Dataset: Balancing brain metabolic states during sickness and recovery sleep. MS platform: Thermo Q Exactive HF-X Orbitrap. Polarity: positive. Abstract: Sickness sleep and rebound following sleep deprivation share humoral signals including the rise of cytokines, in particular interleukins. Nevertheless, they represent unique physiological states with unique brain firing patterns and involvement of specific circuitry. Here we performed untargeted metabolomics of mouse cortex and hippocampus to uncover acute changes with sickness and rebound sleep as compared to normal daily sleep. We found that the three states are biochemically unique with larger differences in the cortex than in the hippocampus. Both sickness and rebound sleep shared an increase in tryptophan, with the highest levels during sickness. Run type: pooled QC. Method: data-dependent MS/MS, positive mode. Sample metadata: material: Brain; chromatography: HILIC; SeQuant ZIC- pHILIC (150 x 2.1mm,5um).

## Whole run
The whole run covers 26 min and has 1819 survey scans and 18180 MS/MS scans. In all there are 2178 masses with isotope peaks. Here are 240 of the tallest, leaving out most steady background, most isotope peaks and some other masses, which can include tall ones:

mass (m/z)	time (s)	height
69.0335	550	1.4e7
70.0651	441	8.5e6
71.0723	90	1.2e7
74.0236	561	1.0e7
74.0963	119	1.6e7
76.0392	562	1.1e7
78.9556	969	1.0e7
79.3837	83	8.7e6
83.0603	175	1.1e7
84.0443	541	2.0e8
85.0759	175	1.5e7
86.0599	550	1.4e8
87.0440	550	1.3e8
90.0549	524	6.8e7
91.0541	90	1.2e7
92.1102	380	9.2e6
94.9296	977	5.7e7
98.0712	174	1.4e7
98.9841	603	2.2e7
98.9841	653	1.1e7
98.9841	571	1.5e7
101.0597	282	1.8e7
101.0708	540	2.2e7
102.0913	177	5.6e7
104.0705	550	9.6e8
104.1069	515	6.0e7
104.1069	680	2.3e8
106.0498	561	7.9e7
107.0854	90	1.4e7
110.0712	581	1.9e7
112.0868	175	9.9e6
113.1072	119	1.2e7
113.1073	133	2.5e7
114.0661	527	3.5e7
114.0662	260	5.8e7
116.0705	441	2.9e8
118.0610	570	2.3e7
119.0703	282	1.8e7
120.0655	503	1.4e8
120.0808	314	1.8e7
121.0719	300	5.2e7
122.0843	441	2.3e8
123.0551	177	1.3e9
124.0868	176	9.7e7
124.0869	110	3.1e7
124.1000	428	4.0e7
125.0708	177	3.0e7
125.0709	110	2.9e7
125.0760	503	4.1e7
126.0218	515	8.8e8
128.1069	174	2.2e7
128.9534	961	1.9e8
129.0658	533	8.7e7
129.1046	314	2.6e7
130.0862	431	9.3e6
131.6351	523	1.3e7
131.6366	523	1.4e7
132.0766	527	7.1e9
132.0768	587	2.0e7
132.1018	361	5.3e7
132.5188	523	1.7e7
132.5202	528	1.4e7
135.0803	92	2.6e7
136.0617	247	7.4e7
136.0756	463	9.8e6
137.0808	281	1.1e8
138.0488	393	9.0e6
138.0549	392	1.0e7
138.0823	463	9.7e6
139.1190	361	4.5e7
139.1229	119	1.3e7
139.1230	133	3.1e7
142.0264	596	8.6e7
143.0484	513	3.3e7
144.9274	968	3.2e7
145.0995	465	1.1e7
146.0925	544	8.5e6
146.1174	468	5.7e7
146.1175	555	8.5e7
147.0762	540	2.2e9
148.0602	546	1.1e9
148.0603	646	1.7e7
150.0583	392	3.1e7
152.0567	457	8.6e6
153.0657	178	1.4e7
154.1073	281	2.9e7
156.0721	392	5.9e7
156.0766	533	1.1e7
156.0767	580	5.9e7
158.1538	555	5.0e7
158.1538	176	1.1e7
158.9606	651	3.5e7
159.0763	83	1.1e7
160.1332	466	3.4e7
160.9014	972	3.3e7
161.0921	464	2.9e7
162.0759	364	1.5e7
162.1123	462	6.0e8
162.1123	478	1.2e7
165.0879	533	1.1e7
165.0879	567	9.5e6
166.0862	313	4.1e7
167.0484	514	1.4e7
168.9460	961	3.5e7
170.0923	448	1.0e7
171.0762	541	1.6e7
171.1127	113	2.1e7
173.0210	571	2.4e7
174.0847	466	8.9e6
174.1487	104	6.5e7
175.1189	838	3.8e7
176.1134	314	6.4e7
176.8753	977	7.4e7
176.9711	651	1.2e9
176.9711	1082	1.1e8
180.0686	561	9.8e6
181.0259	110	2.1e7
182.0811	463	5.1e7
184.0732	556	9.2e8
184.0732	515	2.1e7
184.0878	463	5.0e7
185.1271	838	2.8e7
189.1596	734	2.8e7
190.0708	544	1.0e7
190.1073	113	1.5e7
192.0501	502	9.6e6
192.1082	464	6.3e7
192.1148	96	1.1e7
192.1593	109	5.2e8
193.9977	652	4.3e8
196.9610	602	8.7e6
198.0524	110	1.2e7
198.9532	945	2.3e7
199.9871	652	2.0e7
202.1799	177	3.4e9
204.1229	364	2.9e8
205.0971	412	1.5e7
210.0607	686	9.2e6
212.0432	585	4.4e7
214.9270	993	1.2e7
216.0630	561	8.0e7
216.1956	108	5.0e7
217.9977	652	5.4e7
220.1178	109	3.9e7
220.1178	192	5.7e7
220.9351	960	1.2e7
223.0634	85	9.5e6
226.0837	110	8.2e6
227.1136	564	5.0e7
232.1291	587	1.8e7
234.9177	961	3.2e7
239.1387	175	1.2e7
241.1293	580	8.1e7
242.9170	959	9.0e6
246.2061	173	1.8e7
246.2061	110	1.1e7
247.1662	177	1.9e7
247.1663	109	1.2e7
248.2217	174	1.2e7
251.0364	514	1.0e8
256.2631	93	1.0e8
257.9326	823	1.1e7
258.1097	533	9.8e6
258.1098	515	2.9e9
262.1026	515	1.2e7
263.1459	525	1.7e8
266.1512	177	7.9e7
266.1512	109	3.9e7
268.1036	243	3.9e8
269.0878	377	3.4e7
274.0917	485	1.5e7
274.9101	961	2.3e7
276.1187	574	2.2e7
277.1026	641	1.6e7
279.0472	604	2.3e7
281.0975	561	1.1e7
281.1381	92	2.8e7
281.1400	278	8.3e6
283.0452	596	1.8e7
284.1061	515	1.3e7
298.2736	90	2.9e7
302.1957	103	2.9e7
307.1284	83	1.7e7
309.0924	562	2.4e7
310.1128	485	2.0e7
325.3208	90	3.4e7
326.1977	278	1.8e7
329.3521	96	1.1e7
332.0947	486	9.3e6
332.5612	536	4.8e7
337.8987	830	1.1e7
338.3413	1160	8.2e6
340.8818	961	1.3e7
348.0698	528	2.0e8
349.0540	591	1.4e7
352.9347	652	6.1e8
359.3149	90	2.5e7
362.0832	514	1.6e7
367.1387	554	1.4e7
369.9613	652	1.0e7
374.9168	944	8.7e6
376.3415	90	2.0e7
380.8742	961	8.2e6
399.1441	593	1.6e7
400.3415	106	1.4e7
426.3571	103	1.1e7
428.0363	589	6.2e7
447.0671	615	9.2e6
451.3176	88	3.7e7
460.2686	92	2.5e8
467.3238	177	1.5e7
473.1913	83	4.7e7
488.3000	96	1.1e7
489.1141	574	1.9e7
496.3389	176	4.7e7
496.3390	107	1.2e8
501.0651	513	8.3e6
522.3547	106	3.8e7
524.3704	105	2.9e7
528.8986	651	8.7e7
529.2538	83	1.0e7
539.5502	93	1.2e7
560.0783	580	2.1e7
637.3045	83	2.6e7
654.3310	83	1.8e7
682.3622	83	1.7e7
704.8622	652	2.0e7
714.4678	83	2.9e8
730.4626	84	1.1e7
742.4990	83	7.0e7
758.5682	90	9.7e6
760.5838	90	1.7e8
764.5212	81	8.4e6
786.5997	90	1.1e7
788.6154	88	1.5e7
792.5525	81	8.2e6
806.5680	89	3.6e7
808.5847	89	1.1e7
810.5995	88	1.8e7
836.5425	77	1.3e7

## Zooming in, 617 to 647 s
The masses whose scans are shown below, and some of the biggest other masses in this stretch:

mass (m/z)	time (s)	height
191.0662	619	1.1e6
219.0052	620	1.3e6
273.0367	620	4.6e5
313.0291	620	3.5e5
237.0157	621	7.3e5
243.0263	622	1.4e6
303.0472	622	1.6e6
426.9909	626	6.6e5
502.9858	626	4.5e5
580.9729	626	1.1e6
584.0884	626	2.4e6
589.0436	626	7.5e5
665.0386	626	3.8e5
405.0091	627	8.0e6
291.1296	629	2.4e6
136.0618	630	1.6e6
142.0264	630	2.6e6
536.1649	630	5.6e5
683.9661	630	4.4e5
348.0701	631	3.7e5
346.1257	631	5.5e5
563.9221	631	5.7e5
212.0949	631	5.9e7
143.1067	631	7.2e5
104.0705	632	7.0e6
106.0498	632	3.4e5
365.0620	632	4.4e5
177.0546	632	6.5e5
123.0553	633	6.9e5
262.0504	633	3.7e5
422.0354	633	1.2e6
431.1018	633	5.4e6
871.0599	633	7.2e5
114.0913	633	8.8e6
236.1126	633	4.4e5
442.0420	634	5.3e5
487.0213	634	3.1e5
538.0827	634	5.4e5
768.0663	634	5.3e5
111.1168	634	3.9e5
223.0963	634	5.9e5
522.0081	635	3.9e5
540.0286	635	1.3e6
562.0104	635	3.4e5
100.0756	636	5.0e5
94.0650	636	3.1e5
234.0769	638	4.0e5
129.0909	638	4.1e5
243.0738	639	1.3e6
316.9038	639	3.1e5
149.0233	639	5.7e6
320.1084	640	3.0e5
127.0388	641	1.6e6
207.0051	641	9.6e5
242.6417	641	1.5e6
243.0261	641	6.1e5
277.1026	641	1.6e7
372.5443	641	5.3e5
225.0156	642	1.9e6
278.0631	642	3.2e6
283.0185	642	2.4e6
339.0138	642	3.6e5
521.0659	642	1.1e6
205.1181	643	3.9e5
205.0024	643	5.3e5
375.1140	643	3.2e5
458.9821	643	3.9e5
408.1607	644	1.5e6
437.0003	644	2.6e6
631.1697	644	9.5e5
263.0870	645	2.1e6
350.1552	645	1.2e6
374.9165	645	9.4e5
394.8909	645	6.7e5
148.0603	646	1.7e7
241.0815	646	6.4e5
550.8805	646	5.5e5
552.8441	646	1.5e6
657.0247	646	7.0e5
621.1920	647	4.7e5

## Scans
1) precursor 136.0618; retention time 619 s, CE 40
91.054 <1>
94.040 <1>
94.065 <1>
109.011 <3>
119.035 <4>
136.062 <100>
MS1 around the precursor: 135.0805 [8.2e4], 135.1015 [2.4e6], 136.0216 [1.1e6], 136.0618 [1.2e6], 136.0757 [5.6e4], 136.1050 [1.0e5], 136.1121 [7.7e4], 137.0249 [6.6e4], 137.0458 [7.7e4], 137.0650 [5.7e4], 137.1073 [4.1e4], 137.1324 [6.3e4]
Composition C5H6N5+; not identified further. (p = 1.00). Class: Imidazopyrimidines.
Assigned peaks:
  94.040: C4H4N3+
  119.035: C5H3N4+
  136.062: precursor

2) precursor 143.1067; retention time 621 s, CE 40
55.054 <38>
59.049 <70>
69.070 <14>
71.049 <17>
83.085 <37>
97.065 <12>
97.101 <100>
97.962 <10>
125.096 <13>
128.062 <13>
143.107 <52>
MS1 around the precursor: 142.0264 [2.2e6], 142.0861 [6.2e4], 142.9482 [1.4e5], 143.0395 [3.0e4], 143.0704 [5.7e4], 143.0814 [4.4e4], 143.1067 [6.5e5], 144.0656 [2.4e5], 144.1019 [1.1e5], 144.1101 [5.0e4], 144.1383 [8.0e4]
C8H15O2+; most likely C8H14O2 as [M+H]+. No structure assigned. (p = 0.72).
Assigned peaks:
  55.054: C4H7+
  59.049: C3H7O+
  69.070: C5H9+
  71.049: C4H7O+
  83.085: C6H11+
  97.065: C6H9O+
  97.101: C7H13+
  125.096: C8H13O+
  143.107: precursor

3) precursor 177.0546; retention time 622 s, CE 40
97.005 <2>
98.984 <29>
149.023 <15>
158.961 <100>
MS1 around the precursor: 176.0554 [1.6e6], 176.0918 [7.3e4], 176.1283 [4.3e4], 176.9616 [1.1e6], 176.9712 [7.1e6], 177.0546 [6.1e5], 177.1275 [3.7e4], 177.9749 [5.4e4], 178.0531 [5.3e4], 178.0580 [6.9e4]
Reads as calcium adduct ion (CaC4H13N2O3+). (p = 0.64) The spectrum may be mixed.

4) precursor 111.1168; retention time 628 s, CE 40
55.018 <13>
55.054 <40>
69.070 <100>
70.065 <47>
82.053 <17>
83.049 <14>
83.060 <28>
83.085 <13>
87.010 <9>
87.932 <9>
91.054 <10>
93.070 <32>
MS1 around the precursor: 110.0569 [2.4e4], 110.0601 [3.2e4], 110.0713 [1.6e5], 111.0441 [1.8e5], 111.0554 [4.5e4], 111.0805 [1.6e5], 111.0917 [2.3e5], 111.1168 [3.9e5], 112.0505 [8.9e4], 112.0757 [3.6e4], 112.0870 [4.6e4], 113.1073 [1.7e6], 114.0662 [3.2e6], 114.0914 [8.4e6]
Precursor loses C3H6 to 69.070, C4H8 to 55.054. Fragments with one fitting formula: 83.085 C6H11+, 69.070 C5H9+, 55.054 C4H7+. The spectrum may be mixed.

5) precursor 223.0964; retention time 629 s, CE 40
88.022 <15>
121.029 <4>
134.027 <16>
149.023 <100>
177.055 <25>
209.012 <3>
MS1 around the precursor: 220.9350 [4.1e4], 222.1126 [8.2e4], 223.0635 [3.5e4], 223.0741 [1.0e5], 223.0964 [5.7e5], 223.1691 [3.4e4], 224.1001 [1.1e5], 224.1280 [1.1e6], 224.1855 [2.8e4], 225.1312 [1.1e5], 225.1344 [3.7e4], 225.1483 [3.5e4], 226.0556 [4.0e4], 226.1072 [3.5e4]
[M+H]+ of C12H14O4, probably Diethyl phthalate, CCOC(=O)c1ccccc1C(=O)OCC. (p = 0.78). Class: Benzene and substituted derivatives.
Ranked candidates for C12H14O4 [M+H]+:
  Diethyl phthalate, CCOC(=O)c1ccccc1C(=O)OCC: 0.78
  something else: 0.22
Assigned peaks:
  121.029: C7H5O2+
  149.023: C8H5O3+
  177.055: C10H9O3+

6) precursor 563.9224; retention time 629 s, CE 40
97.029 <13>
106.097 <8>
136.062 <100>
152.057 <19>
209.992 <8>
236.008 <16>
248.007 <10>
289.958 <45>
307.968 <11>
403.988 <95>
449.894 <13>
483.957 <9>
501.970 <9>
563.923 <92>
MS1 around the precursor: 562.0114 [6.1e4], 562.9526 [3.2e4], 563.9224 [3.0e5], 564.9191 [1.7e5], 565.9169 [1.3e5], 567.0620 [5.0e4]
Fragments with one fitting formula: 136.062 C5H6N5+, 106.097 C3H12N3O+, 97.029 C5H5O2+. Possible markers: 136.062 (protonated adenine).

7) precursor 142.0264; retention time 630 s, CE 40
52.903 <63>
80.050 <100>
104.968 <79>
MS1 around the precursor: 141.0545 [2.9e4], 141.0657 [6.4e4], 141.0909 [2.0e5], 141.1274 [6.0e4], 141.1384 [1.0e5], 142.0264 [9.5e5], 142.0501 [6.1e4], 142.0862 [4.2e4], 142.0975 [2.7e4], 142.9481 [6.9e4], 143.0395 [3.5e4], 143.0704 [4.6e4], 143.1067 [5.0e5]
Tentative composition C4H9KNO2+. Another ion of the same compound would help confirm this.

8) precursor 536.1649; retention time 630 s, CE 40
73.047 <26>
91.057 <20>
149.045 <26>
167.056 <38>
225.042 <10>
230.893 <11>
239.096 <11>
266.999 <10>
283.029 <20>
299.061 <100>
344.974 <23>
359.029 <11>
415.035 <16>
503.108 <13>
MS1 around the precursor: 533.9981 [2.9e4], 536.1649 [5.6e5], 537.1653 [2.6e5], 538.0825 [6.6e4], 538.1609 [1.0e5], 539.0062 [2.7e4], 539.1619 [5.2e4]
Reads as siloxane background ion. (p = 0.95)

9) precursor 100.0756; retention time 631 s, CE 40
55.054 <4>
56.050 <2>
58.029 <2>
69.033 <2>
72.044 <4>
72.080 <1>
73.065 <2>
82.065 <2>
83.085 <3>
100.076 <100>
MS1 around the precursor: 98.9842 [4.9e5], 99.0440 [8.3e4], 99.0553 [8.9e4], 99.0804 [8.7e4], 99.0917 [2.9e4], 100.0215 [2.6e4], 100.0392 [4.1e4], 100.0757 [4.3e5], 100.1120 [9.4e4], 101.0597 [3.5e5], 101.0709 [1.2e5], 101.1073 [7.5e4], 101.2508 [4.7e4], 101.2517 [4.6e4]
C5H10NO+; most likely C5H9NO as [M+H]+. No structure assigned. (p = 0.83).
Ranked candidates for C5H9NO [M+H]+:
  Butyl isocyanate, CCCCN=C=O: 0.08
  4-ethylazetidin-2-one, CCC1CC(=O)N1: 0.07
  something else: 0.85
Assigned peaks:
  55.054: C4H7+
  56.050: C3H6N+
  58.029: C2H4NO+
  69.033: C4H5O+
  72.044: C3H6NO+
  72.080: C4H10N+
  73.065: C4H9O+
  82.065: C5H8N+
  100.076: precursor

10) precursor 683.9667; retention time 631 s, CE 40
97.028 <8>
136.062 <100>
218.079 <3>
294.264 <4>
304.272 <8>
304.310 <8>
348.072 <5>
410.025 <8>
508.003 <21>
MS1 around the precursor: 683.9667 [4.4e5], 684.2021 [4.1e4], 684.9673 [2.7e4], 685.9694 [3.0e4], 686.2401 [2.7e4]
Fragments with one fitting formula: 136.062 C5H6N5+, 97.028 C5H5O2+. Possible markers: 136.062 (protonated adenine).

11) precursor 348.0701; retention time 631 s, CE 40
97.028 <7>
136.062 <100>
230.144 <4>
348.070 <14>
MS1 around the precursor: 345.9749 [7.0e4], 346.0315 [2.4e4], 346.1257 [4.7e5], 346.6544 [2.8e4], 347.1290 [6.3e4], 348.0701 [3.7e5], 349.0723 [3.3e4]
[M+H]+ of C10H14N5O7P; best candidate, uncertain: adenosine 5'-monophosphate, Nc1ncnc2c1ncn2C1OC(COP(=O)(O)O)C(O)C1O. (p = 0.61).
Ranked candidates for C10H14N5O7P [M+H]+:
  adenosine 5'-monophosphate, Nc1ncnc2c1ncn2C1OC(COP(=O)(O)O)C(O)C1O: 0.61
  2'-Adenylic acid, Nc1ncnc2c1ncn2C1OC(CO)C(O)C1OP(=O)(O)O: 0.10
  Alpha-adenosine monophosphate, Nc1ncnc2ncn(C3OC(COP(=O)(O)O)C(O)C3O)c12: 0.03
  something else: 0.26
Assigned peaks:
  97.028: C5H5O2+
  136.062: C5H6N5+
  348.070: precursor

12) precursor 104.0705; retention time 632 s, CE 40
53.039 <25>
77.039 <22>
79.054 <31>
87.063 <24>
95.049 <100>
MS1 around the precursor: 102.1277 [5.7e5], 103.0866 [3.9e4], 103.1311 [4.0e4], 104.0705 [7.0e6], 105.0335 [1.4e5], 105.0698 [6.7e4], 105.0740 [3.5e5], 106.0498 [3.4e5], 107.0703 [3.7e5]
Tentative composition C4H10NO2+. Some main peaks are unassigned, so the spectrum may be mixed.

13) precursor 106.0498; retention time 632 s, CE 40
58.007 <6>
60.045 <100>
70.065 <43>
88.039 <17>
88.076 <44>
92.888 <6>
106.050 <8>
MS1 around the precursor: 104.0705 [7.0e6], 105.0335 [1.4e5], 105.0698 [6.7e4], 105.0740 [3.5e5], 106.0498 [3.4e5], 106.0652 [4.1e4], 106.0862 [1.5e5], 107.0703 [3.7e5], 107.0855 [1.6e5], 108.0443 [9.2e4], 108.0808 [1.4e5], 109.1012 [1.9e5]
[M+H]+ of C3H7NO3, probably SERINE, NC(CO)C(=O)O. (p = 0.85). Class: Carboxylic acids and derivatives.
Ranked candidates for C3H7NO3 [M+H]+:
  SERINE, NC(CO)C(=O)O: 0.85
  something else: 0.15
Assigned peaks:
  60.045: C2H6NO+
  88.039: C3H6NO2+
  106.050: precursor

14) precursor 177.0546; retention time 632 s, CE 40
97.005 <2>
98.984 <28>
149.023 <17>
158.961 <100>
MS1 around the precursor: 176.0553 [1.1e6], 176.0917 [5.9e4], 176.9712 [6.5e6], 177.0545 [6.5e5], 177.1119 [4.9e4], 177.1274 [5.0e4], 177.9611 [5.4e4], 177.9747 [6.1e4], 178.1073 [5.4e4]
Composition C10H9O3+; not identified further. May be an in-source fragment. Some main peaks are unassigned, so the spectrum may be mixed. The spectrum may be mixed.

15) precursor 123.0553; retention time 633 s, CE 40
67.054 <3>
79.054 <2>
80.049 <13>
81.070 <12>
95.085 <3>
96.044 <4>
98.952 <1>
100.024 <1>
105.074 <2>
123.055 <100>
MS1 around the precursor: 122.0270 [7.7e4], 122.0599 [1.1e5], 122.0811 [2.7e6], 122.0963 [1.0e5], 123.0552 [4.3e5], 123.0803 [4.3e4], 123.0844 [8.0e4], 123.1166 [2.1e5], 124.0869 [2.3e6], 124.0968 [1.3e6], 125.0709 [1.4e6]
[M+H]+ of C6H6N2O; best candidate, uncertain: Nicotinamide, NC(=O)c1cccnc1. (p = 0.61). Class: Pyridines and derivatives.
Ranked candidates for C6H6N2O [M+H]+:
  Nicotinamide, NC(=O)c1cccnc1: 0.61
  something else: 0.39
Assigned peaks:
  67.054: C5H7+
  80.049: C5H6N+
  96.044: C5H6NO+
  123.055: precursor

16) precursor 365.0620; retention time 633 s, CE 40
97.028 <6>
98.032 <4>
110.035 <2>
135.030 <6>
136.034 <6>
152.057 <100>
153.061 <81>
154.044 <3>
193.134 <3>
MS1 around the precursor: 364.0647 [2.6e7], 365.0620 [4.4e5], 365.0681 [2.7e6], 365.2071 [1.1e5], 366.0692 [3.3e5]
Formula candidates: C16H17N2O4S2+, score 0.69. The first would be C16H16N2O4S2 as [M+H]+. Under C16H17N2O4S2+: peaks explained: 135.030 C5H11S2+, 97.028 C5H5O2+. The spectrum may be mixed.

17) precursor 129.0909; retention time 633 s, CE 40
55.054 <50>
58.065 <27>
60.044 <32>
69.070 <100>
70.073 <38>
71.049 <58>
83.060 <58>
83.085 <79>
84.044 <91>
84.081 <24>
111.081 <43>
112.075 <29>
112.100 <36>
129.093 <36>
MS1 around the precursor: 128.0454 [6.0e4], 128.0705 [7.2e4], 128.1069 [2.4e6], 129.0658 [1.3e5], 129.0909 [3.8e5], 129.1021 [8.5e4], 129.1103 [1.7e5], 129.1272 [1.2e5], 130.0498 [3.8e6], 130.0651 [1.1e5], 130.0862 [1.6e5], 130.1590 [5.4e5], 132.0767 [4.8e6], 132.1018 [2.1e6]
Precursor loses H2O to 111.081, CH2O2 to 83.085, C2H4O2 to 69.070. Fragments with one fitting formula: 111.081 C7H11O+, 84.081 C5H10N+, 84.044 C4H6NO+, 83.085 C6H11+, 83.060 C4H7N2+, 71.049 C4H7O+, 69.070 C5H9+, 60.044 C2H6NO+, 58.065 C3H8N+, 55.054 C4H7+. Possible markers: 84.081 (lysine or pipecolate immonium), 84.044 (glutamate or glutamine fragment). The spectrum may be mixed.

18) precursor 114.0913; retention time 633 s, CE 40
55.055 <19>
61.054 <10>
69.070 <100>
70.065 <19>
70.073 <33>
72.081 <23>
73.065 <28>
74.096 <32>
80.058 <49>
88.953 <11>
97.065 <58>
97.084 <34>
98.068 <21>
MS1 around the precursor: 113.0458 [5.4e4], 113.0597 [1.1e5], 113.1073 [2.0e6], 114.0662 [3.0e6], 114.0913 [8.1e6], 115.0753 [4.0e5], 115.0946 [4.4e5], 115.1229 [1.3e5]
C6H12NO+; most likely C6H11NO as [M+H]+. No structure assigned. (p = 0.85).
Assigned peaks:
  55.055: C4H7+
  69.070: C5H9+
  70.065: C4H8N+
  72.081: C4H10N+
  73.065: C4H9O+
  97.065: C6H9O+

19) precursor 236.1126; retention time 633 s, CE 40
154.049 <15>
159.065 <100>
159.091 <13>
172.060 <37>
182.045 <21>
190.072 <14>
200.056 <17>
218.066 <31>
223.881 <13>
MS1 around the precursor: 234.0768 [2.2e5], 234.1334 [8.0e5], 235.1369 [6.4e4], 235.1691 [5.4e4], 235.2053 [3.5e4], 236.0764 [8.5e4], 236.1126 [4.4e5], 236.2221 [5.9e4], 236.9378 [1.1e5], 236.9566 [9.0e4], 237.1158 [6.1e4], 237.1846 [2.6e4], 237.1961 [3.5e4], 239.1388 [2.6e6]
Tentative composition C9H18NO6+. (p = 0.85).
Assigned peaks:
  154.049: C7H8NO3+
  159.065: C7H11O4+
  172.060: C7H10NO4+

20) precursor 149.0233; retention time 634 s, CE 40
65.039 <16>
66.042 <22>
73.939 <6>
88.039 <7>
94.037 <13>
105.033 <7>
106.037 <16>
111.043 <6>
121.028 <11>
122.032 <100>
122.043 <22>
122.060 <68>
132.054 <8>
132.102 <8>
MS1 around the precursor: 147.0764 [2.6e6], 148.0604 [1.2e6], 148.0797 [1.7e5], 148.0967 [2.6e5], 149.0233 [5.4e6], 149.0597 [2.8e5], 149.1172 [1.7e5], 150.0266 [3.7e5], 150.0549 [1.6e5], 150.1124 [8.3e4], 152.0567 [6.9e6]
Tentative composition C8H5O3+. Some main peaks are unassigned, so the spectrum may be mixed.

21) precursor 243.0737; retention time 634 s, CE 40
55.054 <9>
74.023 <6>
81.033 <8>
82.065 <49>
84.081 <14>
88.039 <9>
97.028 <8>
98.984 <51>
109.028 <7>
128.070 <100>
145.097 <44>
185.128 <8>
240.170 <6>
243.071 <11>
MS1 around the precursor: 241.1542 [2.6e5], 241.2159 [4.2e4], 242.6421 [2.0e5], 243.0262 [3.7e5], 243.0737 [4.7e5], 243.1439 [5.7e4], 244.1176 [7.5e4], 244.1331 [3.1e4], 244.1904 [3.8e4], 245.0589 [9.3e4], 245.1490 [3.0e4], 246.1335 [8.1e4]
C6H16N2O6P+; most likely C6H15N2O6P as [M+H]+. No structure assigned. (p = 0.97). Class: Carboxylic acids and derivatives.
Ranked candidates for C6H15N2O6P [M+H]+:
  5-phosphonooxy-lysine, NCC(CCC(N)C(=O)O)OP(=O)(O)O: 0.33
  something else: 0.67
Assigned peaks:
  55.054: C4H7+
  74.023: C2H4NO2+
  81.033: C5H5O+
  82.065: C5H8N+
  84.081: C5H10N+
  88.039: C3H6NO2+
  97.028: C5H5O2+
  98.984: H4O4P+
  109.028: C6H5O2+
  128.070: C6H10NO2+
  145.097: C6H13N2O2+
  243.071: precursor

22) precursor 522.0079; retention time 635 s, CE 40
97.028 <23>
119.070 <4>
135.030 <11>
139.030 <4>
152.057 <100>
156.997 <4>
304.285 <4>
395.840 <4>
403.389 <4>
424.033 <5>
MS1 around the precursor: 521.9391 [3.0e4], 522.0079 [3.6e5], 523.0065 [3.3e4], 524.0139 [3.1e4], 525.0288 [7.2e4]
Fragments with one fitting formula: 135.030 C5H3N4O+, 97.028 C5H5O2+.

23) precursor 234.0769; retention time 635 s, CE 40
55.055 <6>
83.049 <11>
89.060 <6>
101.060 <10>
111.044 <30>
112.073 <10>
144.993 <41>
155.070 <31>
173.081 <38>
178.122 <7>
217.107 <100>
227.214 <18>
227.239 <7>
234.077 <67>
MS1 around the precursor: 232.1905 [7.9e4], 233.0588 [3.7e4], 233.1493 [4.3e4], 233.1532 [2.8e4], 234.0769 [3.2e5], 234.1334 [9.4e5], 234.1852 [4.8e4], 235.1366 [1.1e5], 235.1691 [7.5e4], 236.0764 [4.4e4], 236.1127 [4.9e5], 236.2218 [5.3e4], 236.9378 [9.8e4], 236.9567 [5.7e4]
Tentative composition C7H17NNaO4S+. The spectrum may be mixed.

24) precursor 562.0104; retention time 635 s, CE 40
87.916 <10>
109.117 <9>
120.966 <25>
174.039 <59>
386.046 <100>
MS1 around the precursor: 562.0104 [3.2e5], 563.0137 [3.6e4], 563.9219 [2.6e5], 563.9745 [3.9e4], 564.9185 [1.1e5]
Tentative composition C11H20N5NaO14P3+. Another ion of the same compound would help confirm this. (p = 0.67)

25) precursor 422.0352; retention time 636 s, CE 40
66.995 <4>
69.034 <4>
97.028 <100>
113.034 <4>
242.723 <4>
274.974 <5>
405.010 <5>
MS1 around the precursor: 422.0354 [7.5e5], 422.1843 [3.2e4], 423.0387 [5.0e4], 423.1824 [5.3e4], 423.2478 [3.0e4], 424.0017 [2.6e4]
[M+NH4]+ of C9H14N2O12P2, probably Uridine 5'-diphosphate, O=c1ccn(C2OC(COP(=O)(O)OP(=O)(O)O)C(O)C2O)c(=O)[nH]1. (p = 0.86). Class: Pyrimidine nucleotides.
Ranked candidates for C9H14N2O12P2 [M+NH4]+:
  Uridine 5'-diphosphate, O=c1ccn(C2OC(COP(=O)(O)OP(=O)(O)O)C(O)C2O)c(=O)[nH]1: 0.86
  something else: 0.14
Assigned peaks:
  69.034: C4H5O+
  97.028: C5H5O2+
  405.010: C9H15N2O12P2+

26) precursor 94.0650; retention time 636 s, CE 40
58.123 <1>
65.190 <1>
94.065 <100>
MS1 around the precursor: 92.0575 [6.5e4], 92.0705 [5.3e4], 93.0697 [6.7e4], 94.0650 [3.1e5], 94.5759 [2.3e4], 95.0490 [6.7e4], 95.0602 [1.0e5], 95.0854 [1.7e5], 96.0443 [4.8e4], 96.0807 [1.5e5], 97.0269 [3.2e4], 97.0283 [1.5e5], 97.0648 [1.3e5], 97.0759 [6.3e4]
Tentative composition C6H8N+. Another ion of the same compound would help confirm this.

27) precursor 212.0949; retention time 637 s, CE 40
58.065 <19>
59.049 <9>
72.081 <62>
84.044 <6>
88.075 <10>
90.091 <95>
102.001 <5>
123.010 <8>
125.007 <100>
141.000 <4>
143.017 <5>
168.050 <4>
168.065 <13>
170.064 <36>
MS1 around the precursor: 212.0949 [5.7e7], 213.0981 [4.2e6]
C7H18NO4S+; most likely C7H17NO4S as [M+H]+. No structure assigned. (p = 0.74). Class: Organic sulfonic acids and derivatives.
Ranked candidates for C7H17NO4S [M+H]+:
  C[N+](C)(CCO)CCCS(=O)(=O)[O-]: 0.34
  CCN(CCO)CCCS(=O)(=O)O (in silico): 0.04
  something else: 0.62
Assigned peaks:
  58.065: C3H8N+
  59.049: C3H7O+
  72.081: C4H10N+
  84.044: C4H6NO+
  88.075: C4H10NO+
  90.091: C4H12NO+
  102.001: C3H4NOS+
  123.010: C3H7O3S+

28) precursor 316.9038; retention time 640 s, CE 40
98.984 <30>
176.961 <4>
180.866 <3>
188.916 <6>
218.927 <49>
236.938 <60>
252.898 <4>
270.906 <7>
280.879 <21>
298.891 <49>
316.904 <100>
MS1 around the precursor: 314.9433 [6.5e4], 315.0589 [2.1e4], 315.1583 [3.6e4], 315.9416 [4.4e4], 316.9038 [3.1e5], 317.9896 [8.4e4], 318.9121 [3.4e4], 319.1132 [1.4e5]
Reads as inorganic or metal-containing ion. (p = 0.80)

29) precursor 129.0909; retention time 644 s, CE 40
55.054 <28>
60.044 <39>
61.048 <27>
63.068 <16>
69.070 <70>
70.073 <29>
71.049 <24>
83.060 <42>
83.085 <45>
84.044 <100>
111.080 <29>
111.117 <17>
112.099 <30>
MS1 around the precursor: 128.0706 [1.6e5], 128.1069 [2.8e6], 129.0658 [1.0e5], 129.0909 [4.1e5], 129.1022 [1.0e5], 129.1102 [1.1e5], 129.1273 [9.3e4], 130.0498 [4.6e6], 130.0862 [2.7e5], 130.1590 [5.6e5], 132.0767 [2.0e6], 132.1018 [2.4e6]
C7H13O2+; most likely C7H12O2 as [M+H]+. No structure assigned. The spectrum may be mixed.

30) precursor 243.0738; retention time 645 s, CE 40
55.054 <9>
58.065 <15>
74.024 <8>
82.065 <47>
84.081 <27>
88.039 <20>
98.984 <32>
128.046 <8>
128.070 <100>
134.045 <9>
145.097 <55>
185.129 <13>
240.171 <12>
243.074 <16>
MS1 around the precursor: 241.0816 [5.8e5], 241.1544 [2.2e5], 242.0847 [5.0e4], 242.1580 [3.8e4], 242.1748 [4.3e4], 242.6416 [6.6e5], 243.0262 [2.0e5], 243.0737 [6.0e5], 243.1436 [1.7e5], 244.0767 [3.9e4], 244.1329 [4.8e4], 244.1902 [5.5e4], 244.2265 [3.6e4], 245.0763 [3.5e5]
C6H16N2O6P+; most likely C6H15N2O6P as [M+H]+. No structure assigned. (p = 0.95). Class: Carboxylic acids and derivatives.
Ranked candidates for C6H15N2O6P [M+H]+:
  5-phosphonooxy-lysine, NCC(CCC(N)C(=O)O)OP(=O)(O)O: 0.33
  something else: 0.67
Assigned peaks:
  55.054: C4H7+
  58.065: C3H8N+
  74.024: C2H4NO2+
  82.065: C5H8N+
  84.081: C5H10N+
  88.039: C3H6NO2+
  98.984: H4O4P+
  128.070: C6H10NO2+
  145.097: C6H13N2O2+
  243.074: precursor

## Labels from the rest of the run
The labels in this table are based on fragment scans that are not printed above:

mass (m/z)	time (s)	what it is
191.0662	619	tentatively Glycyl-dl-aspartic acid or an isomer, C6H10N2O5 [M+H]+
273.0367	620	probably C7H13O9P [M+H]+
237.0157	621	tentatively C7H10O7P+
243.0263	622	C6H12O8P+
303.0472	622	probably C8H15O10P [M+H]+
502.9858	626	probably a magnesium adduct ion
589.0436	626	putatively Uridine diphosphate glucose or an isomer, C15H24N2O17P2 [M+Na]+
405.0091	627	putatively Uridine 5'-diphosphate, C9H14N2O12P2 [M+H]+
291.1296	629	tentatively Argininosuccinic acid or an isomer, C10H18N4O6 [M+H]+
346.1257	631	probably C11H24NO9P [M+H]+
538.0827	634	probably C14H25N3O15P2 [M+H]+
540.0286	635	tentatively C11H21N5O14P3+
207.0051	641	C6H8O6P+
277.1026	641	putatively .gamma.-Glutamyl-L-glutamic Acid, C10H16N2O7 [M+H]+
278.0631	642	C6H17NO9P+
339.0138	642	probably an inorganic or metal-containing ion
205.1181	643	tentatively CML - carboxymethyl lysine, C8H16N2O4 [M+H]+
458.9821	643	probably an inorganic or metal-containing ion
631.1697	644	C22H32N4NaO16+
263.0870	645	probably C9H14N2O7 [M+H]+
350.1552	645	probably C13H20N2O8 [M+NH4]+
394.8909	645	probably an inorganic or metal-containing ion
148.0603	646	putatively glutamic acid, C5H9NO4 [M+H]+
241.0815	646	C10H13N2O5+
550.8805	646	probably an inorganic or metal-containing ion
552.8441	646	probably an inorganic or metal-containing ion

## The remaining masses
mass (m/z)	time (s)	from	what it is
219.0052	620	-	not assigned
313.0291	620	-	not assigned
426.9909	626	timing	probably [M+Na]+ of the molecule that gives 405.0091 (putatively Uridine 5'-diphosphate)
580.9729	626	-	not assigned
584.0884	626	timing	probably [M+NH4]+ of the molecule that gives 589.0436 (putatively Uridine diphosphate glucose or an isomer)
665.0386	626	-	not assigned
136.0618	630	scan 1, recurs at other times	C5H6N5+ (perhaps background, or a peak's tail)
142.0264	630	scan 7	tentatively C4H9KNO2+
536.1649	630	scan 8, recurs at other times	probably a siloxane background ion (perhaps background, or a peak's tail)
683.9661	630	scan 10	not assigned
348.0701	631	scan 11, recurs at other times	tentatively adenosine 5'-monophosphate, C10H14N5O7P [M+H]+ (perhaps background, or a peak's tail)
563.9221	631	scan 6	not assigned
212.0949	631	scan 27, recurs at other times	probably C7H17NO4S [M+H]+ (perhaps background, or a peak's tail)
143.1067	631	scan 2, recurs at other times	probably C8H14O2 [M+H]+ (perhaps background, or a peak's tail)
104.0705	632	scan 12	tentatively C4H10NO2+ (the spectrum may be mixed)
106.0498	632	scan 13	likely SERINE, C3H7NO3 [M+H]+
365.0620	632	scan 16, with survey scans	probably an isotope peak of 364.0647
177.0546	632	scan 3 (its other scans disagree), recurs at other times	probably a calcium adduct ion (perhaps background, or a peak's tail)
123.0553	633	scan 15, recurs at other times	tentatively Nicotinamide, C6H6N2O [M+H]+ (perhaps background, or a peak's tail)
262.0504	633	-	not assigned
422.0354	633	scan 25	likely Uridine 5'-diphosphate, C9H14N2O12P2 [M+NH4]+
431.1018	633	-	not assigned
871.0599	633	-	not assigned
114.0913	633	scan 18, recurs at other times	probably C6H11NO [M+H]+ (perhaps background, or a peak's tail)
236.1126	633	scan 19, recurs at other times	tentatively C9H18NO6+ (perhaps background, or a peak's tail)
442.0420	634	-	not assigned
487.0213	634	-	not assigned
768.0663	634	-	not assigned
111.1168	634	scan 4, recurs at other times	not assigned (perhaps background, or a peak's tail)
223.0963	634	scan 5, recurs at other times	likely Diethyl phthalate, C12H14O4 [M+H]+, usually a lab contaminant (perhaps background, or a peak's tail)
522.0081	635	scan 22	not assigned
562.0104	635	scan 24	tentatively C11H20N5NaO14P3+
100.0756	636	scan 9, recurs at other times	probably C5H9NO [M+H]+ (perhaps background, or a peak's tail)
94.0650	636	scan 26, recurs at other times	tentatively C6H8N+ (perhaps background, or a peak's tail)
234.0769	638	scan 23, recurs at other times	tentatively C7H17NNaO4S+ (the spectrum may be mixed) (perhaps background, or a peak's tail)
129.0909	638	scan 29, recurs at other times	probably C7H12O2 [M+H]+ (the spectrum may be mixed) (perhaps background, or a peak's tail)
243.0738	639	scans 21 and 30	probably C6H15N2O6P [M+H]+
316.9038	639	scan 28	probably an inorganic or metal-containing ion
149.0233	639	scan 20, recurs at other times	tentatively C8H5O3+ (the spectrum may be mixed) (perhaps background, or a peak's tail)
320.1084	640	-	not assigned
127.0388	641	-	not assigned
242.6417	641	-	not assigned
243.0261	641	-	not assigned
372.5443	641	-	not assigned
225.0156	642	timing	probably [M+H-2H2O]+ of the molecule that gives 278.0631 (C6H13O9P)
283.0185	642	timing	probably [M+Na]+ of the molecule that gives 278.0631 (C6H13O9P)
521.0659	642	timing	probably [2M+H]+ of the molecule that gives 278.0631 (C6H13O9P)
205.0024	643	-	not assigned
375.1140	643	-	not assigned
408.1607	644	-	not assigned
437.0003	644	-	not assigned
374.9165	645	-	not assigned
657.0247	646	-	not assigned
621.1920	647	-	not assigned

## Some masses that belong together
- At 626 s, 2 masses probably come from one molecule, putatively Uridine diphosphate glucose or an isomer (C15H24N2O17P2): 589.0436 [M+Na]+ and 584.0884 [M+NH4]+.
- At 627 s, 2 masses probably come from one molecule, putatively Uridine 5'-diphosphate (C9H14N2O12P2): 405.0091 [M+H]+ and 426.9909 [M+Na]+.
- At 642 s, 4 masses probably come from one molecule, C6H13O9P: 278.0631 [M+NH4]+, 283.0185 [M+Na]+, 225.0156 [M+H-2H2O]+ and 521.0659 [2M+H]+.